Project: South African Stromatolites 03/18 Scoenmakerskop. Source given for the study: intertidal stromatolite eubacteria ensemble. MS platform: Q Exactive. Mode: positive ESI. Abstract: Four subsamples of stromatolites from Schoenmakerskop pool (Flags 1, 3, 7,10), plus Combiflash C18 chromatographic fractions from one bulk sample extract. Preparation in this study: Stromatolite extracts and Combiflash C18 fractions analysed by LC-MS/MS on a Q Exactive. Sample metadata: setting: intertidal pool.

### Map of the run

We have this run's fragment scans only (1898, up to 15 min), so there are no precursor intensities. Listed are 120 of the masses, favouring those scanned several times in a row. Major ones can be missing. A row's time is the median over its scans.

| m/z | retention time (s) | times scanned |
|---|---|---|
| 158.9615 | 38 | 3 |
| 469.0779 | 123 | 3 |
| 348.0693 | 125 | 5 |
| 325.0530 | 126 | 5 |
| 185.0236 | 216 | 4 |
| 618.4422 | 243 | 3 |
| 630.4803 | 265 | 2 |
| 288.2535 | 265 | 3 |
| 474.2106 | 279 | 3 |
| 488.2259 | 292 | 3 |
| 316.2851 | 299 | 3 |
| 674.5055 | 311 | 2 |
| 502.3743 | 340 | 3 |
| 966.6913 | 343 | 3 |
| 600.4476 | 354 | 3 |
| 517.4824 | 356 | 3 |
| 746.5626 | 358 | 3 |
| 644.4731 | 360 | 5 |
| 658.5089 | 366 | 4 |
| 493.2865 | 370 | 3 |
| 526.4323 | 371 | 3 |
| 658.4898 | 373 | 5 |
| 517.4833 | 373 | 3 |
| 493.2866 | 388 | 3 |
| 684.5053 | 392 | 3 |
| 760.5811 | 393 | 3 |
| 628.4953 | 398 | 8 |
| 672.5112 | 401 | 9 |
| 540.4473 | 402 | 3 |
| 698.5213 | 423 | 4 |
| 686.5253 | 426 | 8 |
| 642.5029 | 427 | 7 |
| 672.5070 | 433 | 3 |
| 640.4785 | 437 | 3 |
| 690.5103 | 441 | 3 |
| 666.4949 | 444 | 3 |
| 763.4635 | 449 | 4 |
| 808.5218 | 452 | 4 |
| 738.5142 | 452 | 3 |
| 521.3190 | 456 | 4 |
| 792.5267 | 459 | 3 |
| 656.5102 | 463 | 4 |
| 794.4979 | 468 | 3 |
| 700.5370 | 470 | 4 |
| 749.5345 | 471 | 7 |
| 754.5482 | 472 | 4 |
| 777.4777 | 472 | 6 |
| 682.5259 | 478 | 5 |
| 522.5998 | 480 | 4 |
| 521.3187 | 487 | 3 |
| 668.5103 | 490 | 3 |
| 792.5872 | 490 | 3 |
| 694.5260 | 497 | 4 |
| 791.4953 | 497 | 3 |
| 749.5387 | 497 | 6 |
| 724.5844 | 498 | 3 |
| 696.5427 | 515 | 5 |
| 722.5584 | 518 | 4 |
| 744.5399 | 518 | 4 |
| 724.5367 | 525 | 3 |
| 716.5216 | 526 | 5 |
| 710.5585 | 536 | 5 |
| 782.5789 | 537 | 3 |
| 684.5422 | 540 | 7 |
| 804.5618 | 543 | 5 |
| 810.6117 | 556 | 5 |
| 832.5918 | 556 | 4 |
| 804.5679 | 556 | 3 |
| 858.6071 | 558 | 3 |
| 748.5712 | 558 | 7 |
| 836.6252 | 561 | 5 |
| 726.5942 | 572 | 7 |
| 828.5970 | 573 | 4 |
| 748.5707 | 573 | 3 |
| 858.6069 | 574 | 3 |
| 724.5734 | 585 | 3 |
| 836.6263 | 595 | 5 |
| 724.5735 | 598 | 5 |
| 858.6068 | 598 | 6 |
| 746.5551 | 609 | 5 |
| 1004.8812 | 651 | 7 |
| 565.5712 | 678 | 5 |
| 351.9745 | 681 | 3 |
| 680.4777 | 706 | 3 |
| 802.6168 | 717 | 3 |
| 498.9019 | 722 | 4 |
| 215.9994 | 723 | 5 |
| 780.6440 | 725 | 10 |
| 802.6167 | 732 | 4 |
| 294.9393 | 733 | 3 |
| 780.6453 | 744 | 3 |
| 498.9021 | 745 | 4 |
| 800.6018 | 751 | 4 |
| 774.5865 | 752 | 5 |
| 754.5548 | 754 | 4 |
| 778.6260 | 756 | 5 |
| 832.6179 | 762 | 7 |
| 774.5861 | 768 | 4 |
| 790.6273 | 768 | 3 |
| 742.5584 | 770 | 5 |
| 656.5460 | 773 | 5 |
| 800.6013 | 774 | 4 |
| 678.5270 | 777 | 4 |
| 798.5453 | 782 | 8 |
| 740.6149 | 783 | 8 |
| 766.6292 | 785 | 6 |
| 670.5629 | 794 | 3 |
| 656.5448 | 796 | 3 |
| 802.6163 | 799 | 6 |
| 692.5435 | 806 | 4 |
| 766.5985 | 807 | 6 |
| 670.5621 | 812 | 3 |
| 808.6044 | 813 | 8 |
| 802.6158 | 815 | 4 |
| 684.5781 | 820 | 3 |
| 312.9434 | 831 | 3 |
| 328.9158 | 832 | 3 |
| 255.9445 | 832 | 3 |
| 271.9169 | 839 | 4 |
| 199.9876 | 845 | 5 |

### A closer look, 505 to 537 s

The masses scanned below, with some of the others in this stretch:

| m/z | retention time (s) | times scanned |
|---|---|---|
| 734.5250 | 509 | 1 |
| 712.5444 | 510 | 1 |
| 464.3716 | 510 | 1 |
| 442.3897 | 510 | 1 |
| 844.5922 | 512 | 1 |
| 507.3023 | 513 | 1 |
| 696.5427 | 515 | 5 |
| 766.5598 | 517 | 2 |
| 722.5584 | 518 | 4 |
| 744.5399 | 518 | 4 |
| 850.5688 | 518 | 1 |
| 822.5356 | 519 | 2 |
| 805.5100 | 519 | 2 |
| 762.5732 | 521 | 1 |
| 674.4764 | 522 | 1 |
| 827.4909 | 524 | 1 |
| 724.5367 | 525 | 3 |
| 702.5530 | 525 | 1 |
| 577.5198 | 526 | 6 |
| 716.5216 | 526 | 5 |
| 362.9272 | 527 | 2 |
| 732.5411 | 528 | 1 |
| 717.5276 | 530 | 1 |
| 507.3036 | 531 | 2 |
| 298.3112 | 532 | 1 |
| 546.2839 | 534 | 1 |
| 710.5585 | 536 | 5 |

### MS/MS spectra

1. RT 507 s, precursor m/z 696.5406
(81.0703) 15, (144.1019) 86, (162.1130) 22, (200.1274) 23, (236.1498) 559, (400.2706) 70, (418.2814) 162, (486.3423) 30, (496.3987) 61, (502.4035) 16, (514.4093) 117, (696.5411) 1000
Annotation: Candidate ion formulas, none certain: C40H74NO8+ 0.89. If right, neutral C40H73NO8, [M+H]+. If C40H74NO8+: fragment formulas: 514.4093 C29H56NO6+, 496.3987 C29H54NO5+, 486.3423 C26H48NO7+, 418.2814 C21H40NO7+, 400.2706 C21H38NO6+, 236.1498 C10H22NO5+, 200.1274 C10H18NO3+, 144.1019 C7H14NO2+. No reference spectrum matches.

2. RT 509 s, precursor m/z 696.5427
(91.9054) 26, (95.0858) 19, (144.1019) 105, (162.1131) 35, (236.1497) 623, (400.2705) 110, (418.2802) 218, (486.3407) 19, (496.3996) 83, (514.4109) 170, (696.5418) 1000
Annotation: Candidate ion formulas, none certain: C40H74NO8+ 0.84. If right, neutral C40H73NO8, [M+H]+. If C40H74NO8+: assigned product ions: 514.4109 C29H56NO6+, 496.3996 C29H54NO5+, 418.2802 C21H40NO7+, 400.2705 C21H38NO6+, 236.1497 C10H22NO5+, 162.1131 C7H16NO3+, 144.1019 C7H14NO2+. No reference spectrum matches.

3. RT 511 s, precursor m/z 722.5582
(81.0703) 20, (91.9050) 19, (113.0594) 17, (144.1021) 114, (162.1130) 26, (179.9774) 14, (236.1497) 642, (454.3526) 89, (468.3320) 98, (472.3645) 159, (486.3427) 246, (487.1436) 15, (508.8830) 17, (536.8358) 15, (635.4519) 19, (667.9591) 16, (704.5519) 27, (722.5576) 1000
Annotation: Candidate ion formulas, none certain: C42H76NO8+ 0.82. If right, neutral C42H75NO8, [M+H]+. If C42H76NO8+: assigned ions: 486.3427 C26H48NO7+, 472.3645 C26H50NO6+, 468.3320 C26H46NO6+, 454.3526 C26H48NO5+, 236.1497 C10H22NO5+, 162.1130 C7H16NO3+, 144.1021 C7H14NO2+. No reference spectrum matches.

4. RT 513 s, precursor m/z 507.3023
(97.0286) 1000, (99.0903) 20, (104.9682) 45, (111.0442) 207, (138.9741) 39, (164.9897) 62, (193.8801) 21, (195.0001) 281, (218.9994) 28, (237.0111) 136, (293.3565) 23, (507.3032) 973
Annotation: Small ions: 111.0442 C6H7O2+, 97.0286 C5H5O2+. Candidate ion formulas, none certain: C22H43N4O9+ 0.17. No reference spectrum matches.

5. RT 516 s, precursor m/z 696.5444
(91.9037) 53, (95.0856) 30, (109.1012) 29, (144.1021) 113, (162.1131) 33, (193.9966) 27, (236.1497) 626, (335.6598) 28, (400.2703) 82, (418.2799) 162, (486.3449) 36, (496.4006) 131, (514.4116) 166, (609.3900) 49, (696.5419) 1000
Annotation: Small ions: 162.1131 C7H16NO3+, 144.1021 C7H14NO2+. Candidate ion formulas, none certain: C40H74NO8+ 0.21. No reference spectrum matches.

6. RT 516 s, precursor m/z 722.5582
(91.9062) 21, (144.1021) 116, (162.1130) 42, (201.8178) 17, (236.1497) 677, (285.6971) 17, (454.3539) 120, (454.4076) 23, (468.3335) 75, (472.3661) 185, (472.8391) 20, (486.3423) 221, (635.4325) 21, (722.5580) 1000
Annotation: Small ions: 162.1130 C7H16NO3+, 144.1021 C7H14NO2+. No confident formula. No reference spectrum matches.

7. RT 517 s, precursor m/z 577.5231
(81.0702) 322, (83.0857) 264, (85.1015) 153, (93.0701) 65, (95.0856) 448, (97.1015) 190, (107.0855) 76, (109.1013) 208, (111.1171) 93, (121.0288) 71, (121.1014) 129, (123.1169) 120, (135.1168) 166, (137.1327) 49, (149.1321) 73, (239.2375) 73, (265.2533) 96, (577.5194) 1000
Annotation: Ion formula probably C37H69O4+.
Peak formulas, by exact mass: 81.0702 C6H9+; 83.0857 C6H11+; 85.1015 C6H13+; 93.0701 C7H9+; 95.0856 C7H11+; 97.1015 C7H13+; 107.0855 C8H11+; 109.1013 C8H13+; 111.1171 C8H15+; 121.0288 C7H5O2+; 121.1014 C9H13+; 123.1169 C9H15+; 135.1168 C10H15+; 137.1327 C10H17+; 149.1321 C11H17+; 239.2375 C16H31O+; 265.2533 C18H33O+; 577.5194 C37H69O4+ (precursor)

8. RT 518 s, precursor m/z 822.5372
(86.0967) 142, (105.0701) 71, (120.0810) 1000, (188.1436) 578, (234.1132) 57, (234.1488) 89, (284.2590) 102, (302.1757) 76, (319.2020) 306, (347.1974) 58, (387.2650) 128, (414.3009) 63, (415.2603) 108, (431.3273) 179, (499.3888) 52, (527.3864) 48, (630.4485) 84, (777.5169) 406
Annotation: Mass differences fit CH3NO to 777.5169. Small ions: 120.0810 C8H10N+, 105.0701 C8H9+, 86.0967 C5H12N+. Possible markers: 120.0810 (phenylalanine immonium). No confident formula. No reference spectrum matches.

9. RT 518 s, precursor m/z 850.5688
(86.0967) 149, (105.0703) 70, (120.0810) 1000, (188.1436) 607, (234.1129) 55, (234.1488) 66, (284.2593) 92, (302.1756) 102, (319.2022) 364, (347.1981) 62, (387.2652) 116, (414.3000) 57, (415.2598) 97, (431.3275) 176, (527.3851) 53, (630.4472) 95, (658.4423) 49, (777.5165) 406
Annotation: Small ions: 120.0810 C8H10N+, 105.0703 C8H9+, 86.0967 C5H12N+. Possible markers: 120.0810 (phenylalanine immonium). No confident formula. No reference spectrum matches.

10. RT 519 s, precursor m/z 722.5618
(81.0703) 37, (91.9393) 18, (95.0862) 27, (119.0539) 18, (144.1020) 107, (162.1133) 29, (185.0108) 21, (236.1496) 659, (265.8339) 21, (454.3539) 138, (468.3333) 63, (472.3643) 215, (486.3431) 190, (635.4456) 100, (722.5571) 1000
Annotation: Small ions: 144.1020 C7H14NO2+, 81.0703 C6H9+. No confident formula. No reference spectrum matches.

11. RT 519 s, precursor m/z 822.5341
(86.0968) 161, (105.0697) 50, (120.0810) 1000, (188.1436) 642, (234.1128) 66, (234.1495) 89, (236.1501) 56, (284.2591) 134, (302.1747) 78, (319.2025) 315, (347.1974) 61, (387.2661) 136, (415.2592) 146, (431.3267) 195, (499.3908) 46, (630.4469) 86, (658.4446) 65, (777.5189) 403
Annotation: Small ions: 120.0810 C8H10N+, 105.0697 C8H9+, 86.0968 C5H12N+. Possible markers: 120.0810 (phenylalanine immonium), 86.0968 (leucine or isoleucine immonium). No confident formula. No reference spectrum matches.

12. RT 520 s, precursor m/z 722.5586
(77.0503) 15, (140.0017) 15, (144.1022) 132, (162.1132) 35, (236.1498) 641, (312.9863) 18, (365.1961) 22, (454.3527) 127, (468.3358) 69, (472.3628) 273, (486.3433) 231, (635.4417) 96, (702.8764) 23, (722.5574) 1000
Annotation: Candidate ion formulas, none certain: C42H76NO8+ 0.56. If right, neutral C42H75NO8, [M+H]+. If C42H76NO8+: peaks explained: 486.3433 C26H48NO7+, 472.3628 C26H50NO6+, 454.3527 C26H48NO5+, 236.1498 C10H22NO5+, 162.1132 C7H16NO3+, 144.1022 C7H14NO2+. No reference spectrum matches.

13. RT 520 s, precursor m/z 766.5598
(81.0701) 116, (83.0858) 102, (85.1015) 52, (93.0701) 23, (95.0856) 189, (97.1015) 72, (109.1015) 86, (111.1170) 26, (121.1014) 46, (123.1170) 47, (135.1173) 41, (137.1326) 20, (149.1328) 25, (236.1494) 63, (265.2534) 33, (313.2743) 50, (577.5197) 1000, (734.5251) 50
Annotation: Likely formula C40H77O10P ([M+NH4]+, ion C40H81NO10P+). Class: Glycerophospholipids.
Peak formulas, by exact mass: 81.0701 C6H9+; 83.0858 C6H11+; 85.1015 C6H13+; 95.0856 C7H11+; 97.1015 C7H13+; 109.1015 C8H13+; 121.1014 C9H13+; 123.1170 C9H15+; 135.1173 C10H15+; 236.1494 C10H22NO5+; 313.2743 C19H37O3+; 577.5197 C37H69O4+

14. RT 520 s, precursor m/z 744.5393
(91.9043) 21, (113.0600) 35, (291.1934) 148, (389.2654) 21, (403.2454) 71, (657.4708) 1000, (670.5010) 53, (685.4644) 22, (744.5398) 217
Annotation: Candidate ion formulas, none certain: C42H75NNaO8+ 0.13. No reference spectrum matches.

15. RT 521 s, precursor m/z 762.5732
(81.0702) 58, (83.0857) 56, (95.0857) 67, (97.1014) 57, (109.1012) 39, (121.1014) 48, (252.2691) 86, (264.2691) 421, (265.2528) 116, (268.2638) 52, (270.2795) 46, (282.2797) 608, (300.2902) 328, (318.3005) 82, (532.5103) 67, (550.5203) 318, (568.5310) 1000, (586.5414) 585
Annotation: Ion formula probably C41H80NO11+.
Peak formulas, by exact mass: 81.0702 C6H9+; 83.0857 C6H11+; 95.0857 C7H11+; 97.1014 C7H13+; 121.1014 C9H13+; 252.2691 C17H34N+; 264.2691 C18H34N+; 265.2528 C18H33O+; 268.2638 C17H34NO+; 270.2795 C17H36NO+; 282.2797 C18H36NO+; 300.2902 C18H38NO2+; 318.3005 C18H40NO3+; 532.5103 C35H66NO2+; 550.5203 C35H68NO3+; 568.5310 C35H70NO4+; 586.5414 C35H72NO5+

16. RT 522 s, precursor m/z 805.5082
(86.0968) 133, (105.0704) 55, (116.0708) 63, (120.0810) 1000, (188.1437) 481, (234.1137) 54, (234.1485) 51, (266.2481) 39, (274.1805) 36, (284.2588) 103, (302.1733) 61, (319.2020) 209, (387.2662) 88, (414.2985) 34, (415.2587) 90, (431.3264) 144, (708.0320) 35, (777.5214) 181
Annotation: Ion formula probably C46H69N4O8+.
Peak formulas, by exact mass: 86.0968 C5H12N+; 105.0704 C8H9+; 116.0708 C5H10NO2+; 120.0810 C8H10N+; 188.1437 C13H18N+; 234.1137 C13H16NO3+; 234.1485 C14H20NO2+; 284.2588 C17H34NO2+; 319.2020 C18H27N2O3+; 387.2662 C23H35N2O3+; 415.2587 C24H35N2O4+; 431.3264 C26H43N2O3+

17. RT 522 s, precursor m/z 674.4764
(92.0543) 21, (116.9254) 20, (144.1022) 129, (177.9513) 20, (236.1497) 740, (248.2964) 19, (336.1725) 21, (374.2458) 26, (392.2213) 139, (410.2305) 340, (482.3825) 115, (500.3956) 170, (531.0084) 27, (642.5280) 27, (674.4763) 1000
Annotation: Candidate ion formulas, none certain: C36H69NO8P+ 0.78. If right, neutral C36H68NO8P, [M+H]+. If C36H69NO8P+: peaks explained: 410.2305 C18H37NO7P+, 392.2213 C18H35NO6P+, 236.1497 C10H22NO5+, 144.1022 C7H14NO2+. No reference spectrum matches.

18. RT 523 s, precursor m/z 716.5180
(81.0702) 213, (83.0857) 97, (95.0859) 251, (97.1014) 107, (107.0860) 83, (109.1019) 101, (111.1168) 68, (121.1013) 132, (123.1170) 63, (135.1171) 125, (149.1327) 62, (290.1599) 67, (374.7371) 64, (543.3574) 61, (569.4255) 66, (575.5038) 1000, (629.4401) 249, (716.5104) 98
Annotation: Small ions: 149.1327 C11H17+, 135.1171 C10H15+, 123.1170 C9H15+, 121.1013 C9H13+, 111.1168 C8H15+, 109.1019 C8H13+, 107.0860 C8H11+, 97.1014 C7H13+, 95.0859 C7H11+, 83.0857 C6H11+, 81.0702 C6H9+. No confident formula. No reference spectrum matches.

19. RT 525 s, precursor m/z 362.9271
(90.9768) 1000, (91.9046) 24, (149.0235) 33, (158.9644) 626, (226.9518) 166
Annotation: Likely salt cluster ion.

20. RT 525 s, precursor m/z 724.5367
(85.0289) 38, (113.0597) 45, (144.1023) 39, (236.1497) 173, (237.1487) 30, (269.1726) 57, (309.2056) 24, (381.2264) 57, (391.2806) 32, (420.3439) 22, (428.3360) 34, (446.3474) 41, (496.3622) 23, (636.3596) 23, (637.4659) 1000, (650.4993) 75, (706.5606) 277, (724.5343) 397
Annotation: Candidate ion formulas, none certain: C41H74NO9+ 0.69. If right, neutral C41H73NO9, [M+H]+. If C41H74NO9+: assigned product ions: 650.4993 C38H68NO7+, 637.4659 C37H65O8+, 446.3474 C24H48NO6+, 381.2264 C21H33O6+, 236.1497 C10H22NO5+, 113.0597 C6H9O2+. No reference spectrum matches.

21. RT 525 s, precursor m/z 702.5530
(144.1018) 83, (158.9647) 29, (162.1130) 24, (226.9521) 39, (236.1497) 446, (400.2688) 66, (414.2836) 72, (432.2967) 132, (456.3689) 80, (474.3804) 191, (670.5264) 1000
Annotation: Mass differences fit CH4O to 670.5264. Candidate ion formulas, none certain: C39H76NO9+ 0.72. If right, neutral C39H75NO9, [M+H]+. If C39H76NO9+: peaks explained: 670.5264 C38H72NO8+, 474.3804 C26H52NO6+, 456.3689 C26H50NO5+, 432.2967 C22H42NO7+, 400.2688 C21H38NO6+, 236.1497 C10H22NO5+, 144.1018 C7H14NO2+. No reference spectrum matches.

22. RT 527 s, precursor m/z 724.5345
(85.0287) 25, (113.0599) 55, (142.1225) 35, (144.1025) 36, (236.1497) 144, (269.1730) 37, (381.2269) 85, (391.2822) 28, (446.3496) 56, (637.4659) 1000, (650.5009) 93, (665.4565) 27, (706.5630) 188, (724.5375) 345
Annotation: Small ions: 113.0599 C6H9O2+. Candidate ion formulas, none certain: C39H75NNaO9+ 0.33. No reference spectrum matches.

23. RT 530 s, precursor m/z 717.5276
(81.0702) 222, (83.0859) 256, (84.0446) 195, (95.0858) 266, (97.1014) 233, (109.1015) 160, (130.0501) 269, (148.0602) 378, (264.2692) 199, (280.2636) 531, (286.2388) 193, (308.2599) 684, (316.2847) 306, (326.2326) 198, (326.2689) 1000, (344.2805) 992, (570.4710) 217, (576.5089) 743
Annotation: Mass differences fit C2H8NO4P to 576.5089. Small ions: 130.0501 C5H8NO3+, 109.1015 C8H13+, 97.1014 C7H13+, 95.0858 C7H11+, 84.0446 C4H6NO+, 83.0859 C6H11+, 81.0702 C6H9+. Possible markers: 84.0446 (glutamate or glutamine fragment). Candidate ion formulas, none certain: C38H73N2O10+ 0.12. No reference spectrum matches.

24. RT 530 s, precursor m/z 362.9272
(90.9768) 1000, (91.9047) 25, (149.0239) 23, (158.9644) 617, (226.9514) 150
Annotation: Likely salt cluster ion.

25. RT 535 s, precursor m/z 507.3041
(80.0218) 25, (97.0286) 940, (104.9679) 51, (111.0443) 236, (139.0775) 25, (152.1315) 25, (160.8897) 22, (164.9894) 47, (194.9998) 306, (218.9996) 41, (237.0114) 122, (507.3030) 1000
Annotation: Small ions: 111.0443 C6H7O2+, 97.0286 C5H5O2+. No confident formula. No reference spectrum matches.

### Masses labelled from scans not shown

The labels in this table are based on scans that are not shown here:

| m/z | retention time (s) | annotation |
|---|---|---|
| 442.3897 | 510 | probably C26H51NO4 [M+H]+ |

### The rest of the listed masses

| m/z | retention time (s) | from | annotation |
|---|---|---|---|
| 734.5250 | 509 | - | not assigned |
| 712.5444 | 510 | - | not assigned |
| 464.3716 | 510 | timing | probably [M+Na]+ of the molecule that gives 442.3897 (C26H51NO4) |
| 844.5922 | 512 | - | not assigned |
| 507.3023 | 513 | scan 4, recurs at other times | not assigned (perhaps background, or a peak's tail) |
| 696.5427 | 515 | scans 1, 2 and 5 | not assigned |
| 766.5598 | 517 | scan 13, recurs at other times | probably C40H77O10P [M+NH4]+ (perhaps background, or a peak's tail) |
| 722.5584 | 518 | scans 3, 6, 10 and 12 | not assigned |
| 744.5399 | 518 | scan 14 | not assigned |
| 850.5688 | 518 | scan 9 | not assigned |
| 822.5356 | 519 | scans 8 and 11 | not assigned |
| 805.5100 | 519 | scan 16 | tentatively C46H69N4O8+ |
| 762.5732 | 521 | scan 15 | tentatively C41H80NO11+ |
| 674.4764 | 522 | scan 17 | not assigned |
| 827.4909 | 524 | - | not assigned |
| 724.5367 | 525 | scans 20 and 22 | not assigned |
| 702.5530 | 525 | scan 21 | not assigned |
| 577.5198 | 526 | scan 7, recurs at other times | tentatively C37H69O4+ (perhaps background, or a peak's tail) |
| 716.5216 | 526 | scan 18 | not assigned |
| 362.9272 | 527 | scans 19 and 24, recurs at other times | probably a salt cluster ion (perhaps background, or a peak's tail) |
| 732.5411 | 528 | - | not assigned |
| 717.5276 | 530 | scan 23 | not assigned |
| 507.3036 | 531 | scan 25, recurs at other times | not assigned (perhaps background, or a peak's tail) |
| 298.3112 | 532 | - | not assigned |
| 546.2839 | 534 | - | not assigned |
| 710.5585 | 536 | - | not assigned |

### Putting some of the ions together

- At 510 s, 2 masses probably come from one molecule, C26H51NO4: 442.3897 [M+H]+ and 464.3716 [M+Na]+.